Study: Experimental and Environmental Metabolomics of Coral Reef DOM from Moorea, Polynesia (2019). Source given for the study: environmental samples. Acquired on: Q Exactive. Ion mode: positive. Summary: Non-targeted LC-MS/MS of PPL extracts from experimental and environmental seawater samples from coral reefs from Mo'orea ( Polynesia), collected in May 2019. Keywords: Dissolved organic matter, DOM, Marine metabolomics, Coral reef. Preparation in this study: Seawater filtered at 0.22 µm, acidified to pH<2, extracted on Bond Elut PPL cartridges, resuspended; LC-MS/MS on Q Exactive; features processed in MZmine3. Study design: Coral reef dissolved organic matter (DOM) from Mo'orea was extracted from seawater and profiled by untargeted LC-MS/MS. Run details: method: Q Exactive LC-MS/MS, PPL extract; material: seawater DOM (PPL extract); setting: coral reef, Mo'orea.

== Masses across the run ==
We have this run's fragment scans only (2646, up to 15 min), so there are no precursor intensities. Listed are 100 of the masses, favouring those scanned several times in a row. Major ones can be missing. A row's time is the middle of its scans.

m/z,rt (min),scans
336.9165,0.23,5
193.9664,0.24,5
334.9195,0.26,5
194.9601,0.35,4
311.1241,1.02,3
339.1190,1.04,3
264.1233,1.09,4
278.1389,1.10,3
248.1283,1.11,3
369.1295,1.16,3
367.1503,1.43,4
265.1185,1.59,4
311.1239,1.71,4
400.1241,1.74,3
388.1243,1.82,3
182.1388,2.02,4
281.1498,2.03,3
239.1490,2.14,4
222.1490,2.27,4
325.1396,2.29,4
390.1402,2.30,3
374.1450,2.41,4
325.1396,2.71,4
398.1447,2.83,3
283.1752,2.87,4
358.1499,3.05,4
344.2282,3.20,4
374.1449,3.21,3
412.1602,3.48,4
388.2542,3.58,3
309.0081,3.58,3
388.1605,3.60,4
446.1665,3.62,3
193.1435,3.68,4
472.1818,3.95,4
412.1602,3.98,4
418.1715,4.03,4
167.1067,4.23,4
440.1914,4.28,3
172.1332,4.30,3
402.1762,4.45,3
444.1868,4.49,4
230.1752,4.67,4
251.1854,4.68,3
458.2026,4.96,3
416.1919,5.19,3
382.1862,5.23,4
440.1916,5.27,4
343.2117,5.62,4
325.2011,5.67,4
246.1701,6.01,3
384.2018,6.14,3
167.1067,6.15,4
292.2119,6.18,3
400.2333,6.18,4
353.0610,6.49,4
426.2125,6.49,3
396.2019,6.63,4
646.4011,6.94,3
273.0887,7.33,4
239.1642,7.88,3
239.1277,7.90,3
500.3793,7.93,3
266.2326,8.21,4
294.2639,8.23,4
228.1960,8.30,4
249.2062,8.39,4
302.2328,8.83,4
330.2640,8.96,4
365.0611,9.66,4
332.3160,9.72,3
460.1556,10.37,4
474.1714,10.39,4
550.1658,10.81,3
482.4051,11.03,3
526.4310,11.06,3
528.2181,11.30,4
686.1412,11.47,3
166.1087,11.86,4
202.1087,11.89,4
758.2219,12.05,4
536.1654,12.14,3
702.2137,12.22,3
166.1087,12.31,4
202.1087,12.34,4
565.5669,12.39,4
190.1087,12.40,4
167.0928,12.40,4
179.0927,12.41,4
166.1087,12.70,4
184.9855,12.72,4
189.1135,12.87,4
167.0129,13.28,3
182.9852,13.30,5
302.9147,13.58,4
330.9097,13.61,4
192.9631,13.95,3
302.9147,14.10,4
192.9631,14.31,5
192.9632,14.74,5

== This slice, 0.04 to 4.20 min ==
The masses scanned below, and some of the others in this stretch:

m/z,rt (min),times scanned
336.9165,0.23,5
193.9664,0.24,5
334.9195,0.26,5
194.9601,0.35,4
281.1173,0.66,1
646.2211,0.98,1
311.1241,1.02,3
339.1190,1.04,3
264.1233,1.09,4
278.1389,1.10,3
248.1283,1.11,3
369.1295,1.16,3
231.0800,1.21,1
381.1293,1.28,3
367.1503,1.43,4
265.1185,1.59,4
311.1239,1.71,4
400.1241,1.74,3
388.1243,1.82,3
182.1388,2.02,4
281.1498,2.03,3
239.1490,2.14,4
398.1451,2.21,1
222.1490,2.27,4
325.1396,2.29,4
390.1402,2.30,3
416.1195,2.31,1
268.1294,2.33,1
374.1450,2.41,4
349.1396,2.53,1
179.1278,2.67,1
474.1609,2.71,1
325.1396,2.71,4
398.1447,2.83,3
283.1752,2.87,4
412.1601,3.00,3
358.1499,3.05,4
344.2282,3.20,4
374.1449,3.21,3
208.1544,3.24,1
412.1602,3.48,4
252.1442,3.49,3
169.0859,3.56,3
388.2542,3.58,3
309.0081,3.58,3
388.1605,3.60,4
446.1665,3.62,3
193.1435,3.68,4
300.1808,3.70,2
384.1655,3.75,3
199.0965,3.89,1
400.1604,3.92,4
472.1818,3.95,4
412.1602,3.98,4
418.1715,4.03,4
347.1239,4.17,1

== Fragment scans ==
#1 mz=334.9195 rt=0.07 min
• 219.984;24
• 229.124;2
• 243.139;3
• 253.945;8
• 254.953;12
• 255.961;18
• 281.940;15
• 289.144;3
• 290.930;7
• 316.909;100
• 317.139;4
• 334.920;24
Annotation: Likely formula C13H6Cl4O2 ([M+H]+, ion C13H7Cl4O2+). Class: Benzene and substituted derivatives.

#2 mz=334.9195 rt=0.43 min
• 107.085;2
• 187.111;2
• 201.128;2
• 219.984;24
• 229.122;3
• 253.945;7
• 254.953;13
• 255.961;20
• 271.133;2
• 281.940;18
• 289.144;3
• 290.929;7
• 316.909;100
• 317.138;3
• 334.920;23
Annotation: Assigned product ions: 316.909 C13H5Cl4O+, 290.929 C12H7Cl4+, 254.953 C12H6Cl3+. Likely formula C13H6Cl4O2 ([M+H]+, ion C13H7Cl4O2+). Class: Benzene and substituted derivatives.

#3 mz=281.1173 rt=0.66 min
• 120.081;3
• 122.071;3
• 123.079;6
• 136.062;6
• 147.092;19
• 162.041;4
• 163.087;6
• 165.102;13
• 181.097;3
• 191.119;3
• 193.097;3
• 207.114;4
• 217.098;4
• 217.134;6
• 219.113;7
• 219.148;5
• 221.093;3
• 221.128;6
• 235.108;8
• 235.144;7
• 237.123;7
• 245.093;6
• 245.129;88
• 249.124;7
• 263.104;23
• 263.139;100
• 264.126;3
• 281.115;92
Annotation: Best ion formula, uncertain: C18H17O3+. This spectrum alone may not be enough to confirm it.

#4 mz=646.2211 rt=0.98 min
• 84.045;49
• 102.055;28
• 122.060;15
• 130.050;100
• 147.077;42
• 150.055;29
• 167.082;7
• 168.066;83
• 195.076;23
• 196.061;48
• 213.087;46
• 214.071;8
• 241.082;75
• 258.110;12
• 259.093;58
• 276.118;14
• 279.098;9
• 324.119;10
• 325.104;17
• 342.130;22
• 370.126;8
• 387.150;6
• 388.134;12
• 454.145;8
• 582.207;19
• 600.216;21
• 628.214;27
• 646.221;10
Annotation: Likely formula C25H35N5O15 ([M+H]+, ion C25H36N5O15+). Class: Carboxylic acids and derivatives.

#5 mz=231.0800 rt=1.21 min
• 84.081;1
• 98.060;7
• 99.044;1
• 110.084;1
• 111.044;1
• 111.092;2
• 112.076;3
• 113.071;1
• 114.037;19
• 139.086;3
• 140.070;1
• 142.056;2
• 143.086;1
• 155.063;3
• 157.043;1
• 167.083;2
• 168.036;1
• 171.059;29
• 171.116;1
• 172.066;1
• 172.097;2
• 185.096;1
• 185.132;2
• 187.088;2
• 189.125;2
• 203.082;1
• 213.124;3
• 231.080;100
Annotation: Precursor loses C2H4O2 to 171.059. Ranked ion formulas (unconfirmed): C9H15N2O3S+, score 0.63. If right, neutral C9H14N2O3S, [M+H]+. Under C9H15N2O3S+: assigned ions: 171.059 C7H11N2OS+, 114.037 C5H8NS+, 98.060 C5H8NO+. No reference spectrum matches.

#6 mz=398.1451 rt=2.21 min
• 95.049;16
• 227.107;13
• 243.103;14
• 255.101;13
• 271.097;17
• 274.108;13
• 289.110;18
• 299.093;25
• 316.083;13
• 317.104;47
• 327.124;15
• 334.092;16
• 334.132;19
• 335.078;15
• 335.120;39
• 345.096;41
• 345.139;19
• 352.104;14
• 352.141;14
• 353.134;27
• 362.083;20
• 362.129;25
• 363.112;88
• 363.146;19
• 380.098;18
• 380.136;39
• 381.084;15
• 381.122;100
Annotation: Precursor loses C2H6O to 352.104. Composition C18H24NO9+; not identified further. A better scan would help confirm this.

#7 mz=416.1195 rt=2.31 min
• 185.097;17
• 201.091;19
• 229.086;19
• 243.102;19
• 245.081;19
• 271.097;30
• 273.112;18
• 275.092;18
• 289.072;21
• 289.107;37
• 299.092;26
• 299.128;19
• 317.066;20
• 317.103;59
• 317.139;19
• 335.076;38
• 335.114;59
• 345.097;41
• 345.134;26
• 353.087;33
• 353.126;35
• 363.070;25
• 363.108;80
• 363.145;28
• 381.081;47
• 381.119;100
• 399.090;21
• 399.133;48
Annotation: Likely formula C17H18O11 ([M+NH4]+, ion C17H22NO11+).

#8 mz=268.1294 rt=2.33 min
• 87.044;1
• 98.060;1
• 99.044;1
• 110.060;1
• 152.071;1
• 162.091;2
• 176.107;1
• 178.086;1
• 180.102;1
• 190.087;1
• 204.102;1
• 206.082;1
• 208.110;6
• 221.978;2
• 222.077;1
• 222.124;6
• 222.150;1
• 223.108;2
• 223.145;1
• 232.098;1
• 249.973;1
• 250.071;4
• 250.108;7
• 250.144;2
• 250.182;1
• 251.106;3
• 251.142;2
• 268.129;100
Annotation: Precursor loses CH3NO to 223.108, CH2O2 to 222.124. Best ion formula, uncertain: C12H18N3O4+. This ion alone may not settle the call.

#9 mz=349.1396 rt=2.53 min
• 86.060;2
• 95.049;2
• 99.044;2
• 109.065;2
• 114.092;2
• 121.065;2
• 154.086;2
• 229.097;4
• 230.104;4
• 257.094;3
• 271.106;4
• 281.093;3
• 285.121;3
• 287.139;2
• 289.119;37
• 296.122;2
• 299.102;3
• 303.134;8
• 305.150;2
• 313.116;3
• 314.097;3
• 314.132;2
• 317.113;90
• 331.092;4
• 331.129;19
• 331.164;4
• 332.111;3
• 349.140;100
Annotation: Likely formula C17H20N2O6 ([M+H]+, ion C17H21N2O6+).

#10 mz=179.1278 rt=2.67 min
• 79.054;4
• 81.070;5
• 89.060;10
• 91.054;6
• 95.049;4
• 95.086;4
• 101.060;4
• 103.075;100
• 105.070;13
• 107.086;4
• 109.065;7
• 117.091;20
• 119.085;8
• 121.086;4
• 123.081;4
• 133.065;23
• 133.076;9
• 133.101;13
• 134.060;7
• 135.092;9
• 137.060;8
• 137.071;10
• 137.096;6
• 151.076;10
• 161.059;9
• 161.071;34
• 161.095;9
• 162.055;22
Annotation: Assigned product ions: 117.091 C6H13O2+, 109.065 C7H9O+, 103.075 C5H11O2+, 89.060 C4H9O2+. Likely formula C8H18O4 ([M+H]+, ion C8H19O4+).
Chance of each structure for C8H18O4 [M+H]+: 2-(2-(2-ethoxyethoxy)ethoxy)ethanol, COCCOCCOCCOC 13%; 3-[3-(2-hydroxyethoxy)propoxy]propan-1-ol, OCCCOCCCOCCO 4%; something else 83%

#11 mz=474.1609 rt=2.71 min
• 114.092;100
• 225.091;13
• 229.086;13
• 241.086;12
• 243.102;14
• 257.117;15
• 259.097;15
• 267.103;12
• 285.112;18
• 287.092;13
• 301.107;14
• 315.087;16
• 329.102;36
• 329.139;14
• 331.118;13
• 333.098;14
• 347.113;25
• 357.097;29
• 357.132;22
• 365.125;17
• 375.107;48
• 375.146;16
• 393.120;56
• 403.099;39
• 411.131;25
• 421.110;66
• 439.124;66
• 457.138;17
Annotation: Assigned product ions: 439.124 C20H23O11+, 375.107 C19H19O8+, 357.097 C19H17O7+, 347.113 C18H19O7+, 329.102 C18H17O6+, 285.112 C17H17O4+. Composition C20H28NO12+; not identified further.

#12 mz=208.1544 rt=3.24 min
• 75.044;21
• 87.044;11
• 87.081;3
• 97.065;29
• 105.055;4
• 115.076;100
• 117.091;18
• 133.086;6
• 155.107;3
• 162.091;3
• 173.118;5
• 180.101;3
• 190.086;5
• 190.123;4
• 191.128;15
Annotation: Likely formula C9H18O4 ([M+NH4]+, ion C9H22NO4+).

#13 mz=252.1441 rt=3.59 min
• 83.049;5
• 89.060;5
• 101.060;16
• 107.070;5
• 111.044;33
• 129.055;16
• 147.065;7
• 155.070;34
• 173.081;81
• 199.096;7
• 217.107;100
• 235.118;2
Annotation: Composition C10H22NO6+; not identified further.

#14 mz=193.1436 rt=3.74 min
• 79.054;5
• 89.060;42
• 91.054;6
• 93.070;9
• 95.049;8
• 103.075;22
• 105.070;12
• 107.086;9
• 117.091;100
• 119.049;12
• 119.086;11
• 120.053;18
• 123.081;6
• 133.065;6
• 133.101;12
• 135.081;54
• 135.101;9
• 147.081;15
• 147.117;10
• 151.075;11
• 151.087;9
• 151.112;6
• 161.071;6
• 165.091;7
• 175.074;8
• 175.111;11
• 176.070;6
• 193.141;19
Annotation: Fragment formulas: 117.091 C6H13O2+, 89.060 C4H9O2+. Likely formula C9H20O4 ([M+H]+, ion C9H21O4+).

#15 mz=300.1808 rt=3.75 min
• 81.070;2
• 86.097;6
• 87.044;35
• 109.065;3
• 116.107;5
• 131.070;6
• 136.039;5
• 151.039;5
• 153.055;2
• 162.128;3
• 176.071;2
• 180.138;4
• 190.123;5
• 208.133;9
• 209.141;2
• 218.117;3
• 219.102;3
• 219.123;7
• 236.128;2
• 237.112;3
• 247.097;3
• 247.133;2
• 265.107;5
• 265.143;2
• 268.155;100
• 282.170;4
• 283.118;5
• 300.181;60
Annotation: Fragments: 268.155 C14H22NO4+, 208.133 C12H18NO2+, 87.044 C4H7O2+. Composition C15H26NO5+; not identified further.

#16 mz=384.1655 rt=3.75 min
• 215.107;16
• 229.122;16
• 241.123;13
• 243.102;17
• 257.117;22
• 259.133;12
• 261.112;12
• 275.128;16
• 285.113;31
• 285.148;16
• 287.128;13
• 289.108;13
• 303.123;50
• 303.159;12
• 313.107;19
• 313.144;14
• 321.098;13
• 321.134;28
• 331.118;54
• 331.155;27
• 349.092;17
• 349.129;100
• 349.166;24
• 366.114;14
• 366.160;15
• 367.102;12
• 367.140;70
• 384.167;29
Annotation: Assigned product ions: 367.140 C18H23O8+, 349.129 C18H21O7+, 331.118 C18H19O6+, 303.123 C17H19O5+. Likely formula C18H22O8 ([M+NH4]+, ion C18H26NO8+).

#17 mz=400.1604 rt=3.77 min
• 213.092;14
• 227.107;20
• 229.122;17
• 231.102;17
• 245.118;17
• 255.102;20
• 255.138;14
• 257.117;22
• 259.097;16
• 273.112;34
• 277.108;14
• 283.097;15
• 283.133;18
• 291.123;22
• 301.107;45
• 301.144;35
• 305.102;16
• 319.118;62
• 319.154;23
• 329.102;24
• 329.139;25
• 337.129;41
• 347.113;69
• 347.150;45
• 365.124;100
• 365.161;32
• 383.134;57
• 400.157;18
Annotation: Likely formula C18H22O9 ([M+NH4]+, ion C18H26NO9+).

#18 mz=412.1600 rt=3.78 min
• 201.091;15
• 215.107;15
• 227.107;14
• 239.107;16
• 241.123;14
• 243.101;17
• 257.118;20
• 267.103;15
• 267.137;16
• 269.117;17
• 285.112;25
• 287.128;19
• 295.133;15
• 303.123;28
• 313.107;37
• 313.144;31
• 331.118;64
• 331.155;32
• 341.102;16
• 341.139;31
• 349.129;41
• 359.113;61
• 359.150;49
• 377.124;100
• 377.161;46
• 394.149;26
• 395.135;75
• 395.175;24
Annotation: Likely formula C19H22O9 ([M+NH4]+, ion C19H26NO9+).

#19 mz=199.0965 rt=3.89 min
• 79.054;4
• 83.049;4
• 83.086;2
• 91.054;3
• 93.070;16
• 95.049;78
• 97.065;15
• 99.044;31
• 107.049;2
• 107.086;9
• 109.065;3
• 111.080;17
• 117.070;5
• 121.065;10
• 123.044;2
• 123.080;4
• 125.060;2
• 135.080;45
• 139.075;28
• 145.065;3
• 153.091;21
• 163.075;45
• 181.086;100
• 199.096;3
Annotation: Fragment formulas: 181.086 C10H13O3+, 163.075 C10H11O2+, 153.091 C9H13O2+, 139.075 C8H11O2+, 135.080 C9H11O+, 95.049 C6H7O+. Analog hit: a known compound | CC=CC(CC(=O)O)CC(=O)O | [M+H]+ | delta +26.0157 | +C2H2. Ion C10H15O4+, neutral C10H14O4. The formula is firmer than the structure.

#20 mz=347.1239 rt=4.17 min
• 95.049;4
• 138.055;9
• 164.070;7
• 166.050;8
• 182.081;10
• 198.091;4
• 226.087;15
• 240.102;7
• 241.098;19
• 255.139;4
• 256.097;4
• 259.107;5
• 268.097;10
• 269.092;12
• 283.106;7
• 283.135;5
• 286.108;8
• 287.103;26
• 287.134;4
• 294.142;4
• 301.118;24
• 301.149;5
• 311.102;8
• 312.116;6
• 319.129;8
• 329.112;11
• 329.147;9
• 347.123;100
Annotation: Precursor loses CO to 319.129, 2 H2O to 311.102, CH2O2 to 301.118, C2H4O2 to 287.103. Likely formula C17H18N2O6 ([M+H]+, ion C17H19N2O6+).

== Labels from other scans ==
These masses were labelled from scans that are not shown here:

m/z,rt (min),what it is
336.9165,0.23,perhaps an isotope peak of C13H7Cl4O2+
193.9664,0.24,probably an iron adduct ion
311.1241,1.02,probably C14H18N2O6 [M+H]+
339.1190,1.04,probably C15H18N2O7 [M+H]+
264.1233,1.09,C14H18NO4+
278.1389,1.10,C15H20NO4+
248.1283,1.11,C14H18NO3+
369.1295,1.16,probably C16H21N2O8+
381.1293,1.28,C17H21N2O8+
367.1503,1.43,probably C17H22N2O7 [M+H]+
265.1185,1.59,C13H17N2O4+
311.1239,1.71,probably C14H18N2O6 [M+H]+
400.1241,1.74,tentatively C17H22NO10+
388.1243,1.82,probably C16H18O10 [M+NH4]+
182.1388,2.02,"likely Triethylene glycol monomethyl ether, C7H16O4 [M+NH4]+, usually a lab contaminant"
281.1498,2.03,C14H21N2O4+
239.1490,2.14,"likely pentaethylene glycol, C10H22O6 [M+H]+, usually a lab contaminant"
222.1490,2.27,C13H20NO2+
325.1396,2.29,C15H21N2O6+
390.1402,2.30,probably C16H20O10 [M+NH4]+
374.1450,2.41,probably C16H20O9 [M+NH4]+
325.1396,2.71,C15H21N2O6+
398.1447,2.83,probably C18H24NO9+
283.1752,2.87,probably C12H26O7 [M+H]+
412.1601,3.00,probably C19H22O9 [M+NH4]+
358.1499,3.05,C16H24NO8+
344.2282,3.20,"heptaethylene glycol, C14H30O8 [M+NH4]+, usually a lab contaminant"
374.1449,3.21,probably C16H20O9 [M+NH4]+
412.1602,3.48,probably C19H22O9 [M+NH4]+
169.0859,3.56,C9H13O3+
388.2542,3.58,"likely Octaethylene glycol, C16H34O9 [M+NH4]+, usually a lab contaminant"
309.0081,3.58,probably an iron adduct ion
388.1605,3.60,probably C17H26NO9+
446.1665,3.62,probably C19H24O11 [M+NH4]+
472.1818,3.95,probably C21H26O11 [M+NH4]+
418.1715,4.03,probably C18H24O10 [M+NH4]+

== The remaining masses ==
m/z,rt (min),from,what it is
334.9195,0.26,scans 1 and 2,probably C13H6Cl4O2 [M+H]+
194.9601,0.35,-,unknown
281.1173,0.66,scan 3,tentatively C18H17O3+
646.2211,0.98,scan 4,probably C25H35N5O15 [M+H]+
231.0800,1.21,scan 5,unknown
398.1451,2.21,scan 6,probably C18H24NO9+
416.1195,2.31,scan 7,probably C17H18O11 [M+NH4]+
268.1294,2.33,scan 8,tentatively C12H18N3O4+
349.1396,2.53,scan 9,probably C17H20N2O6 [M+H]+
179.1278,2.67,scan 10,probably C8H18O4 [M+H]+
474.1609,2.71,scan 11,C20H28NO12+
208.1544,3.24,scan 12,probably C9H18O4 [M+NH4]+
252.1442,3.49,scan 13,C10H22NO6+
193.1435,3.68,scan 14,probably C9H20O4 [M+H]+
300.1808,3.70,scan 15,C15H26NO5+
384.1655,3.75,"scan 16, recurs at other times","probably C18H22O8 [M+NH4]+ (perhaps background, or a peak's tail)"
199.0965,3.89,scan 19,probably C10H14O4 [M+H]+
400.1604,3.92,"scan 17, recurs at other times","probably C18H22O9 [M+NH4]+ (perhaps background, or a peak's tail)"
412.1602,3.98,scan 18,probably C19H22O9 [M+NH4]+
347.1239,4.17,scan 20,probably C17H18N2O6 [M+H]+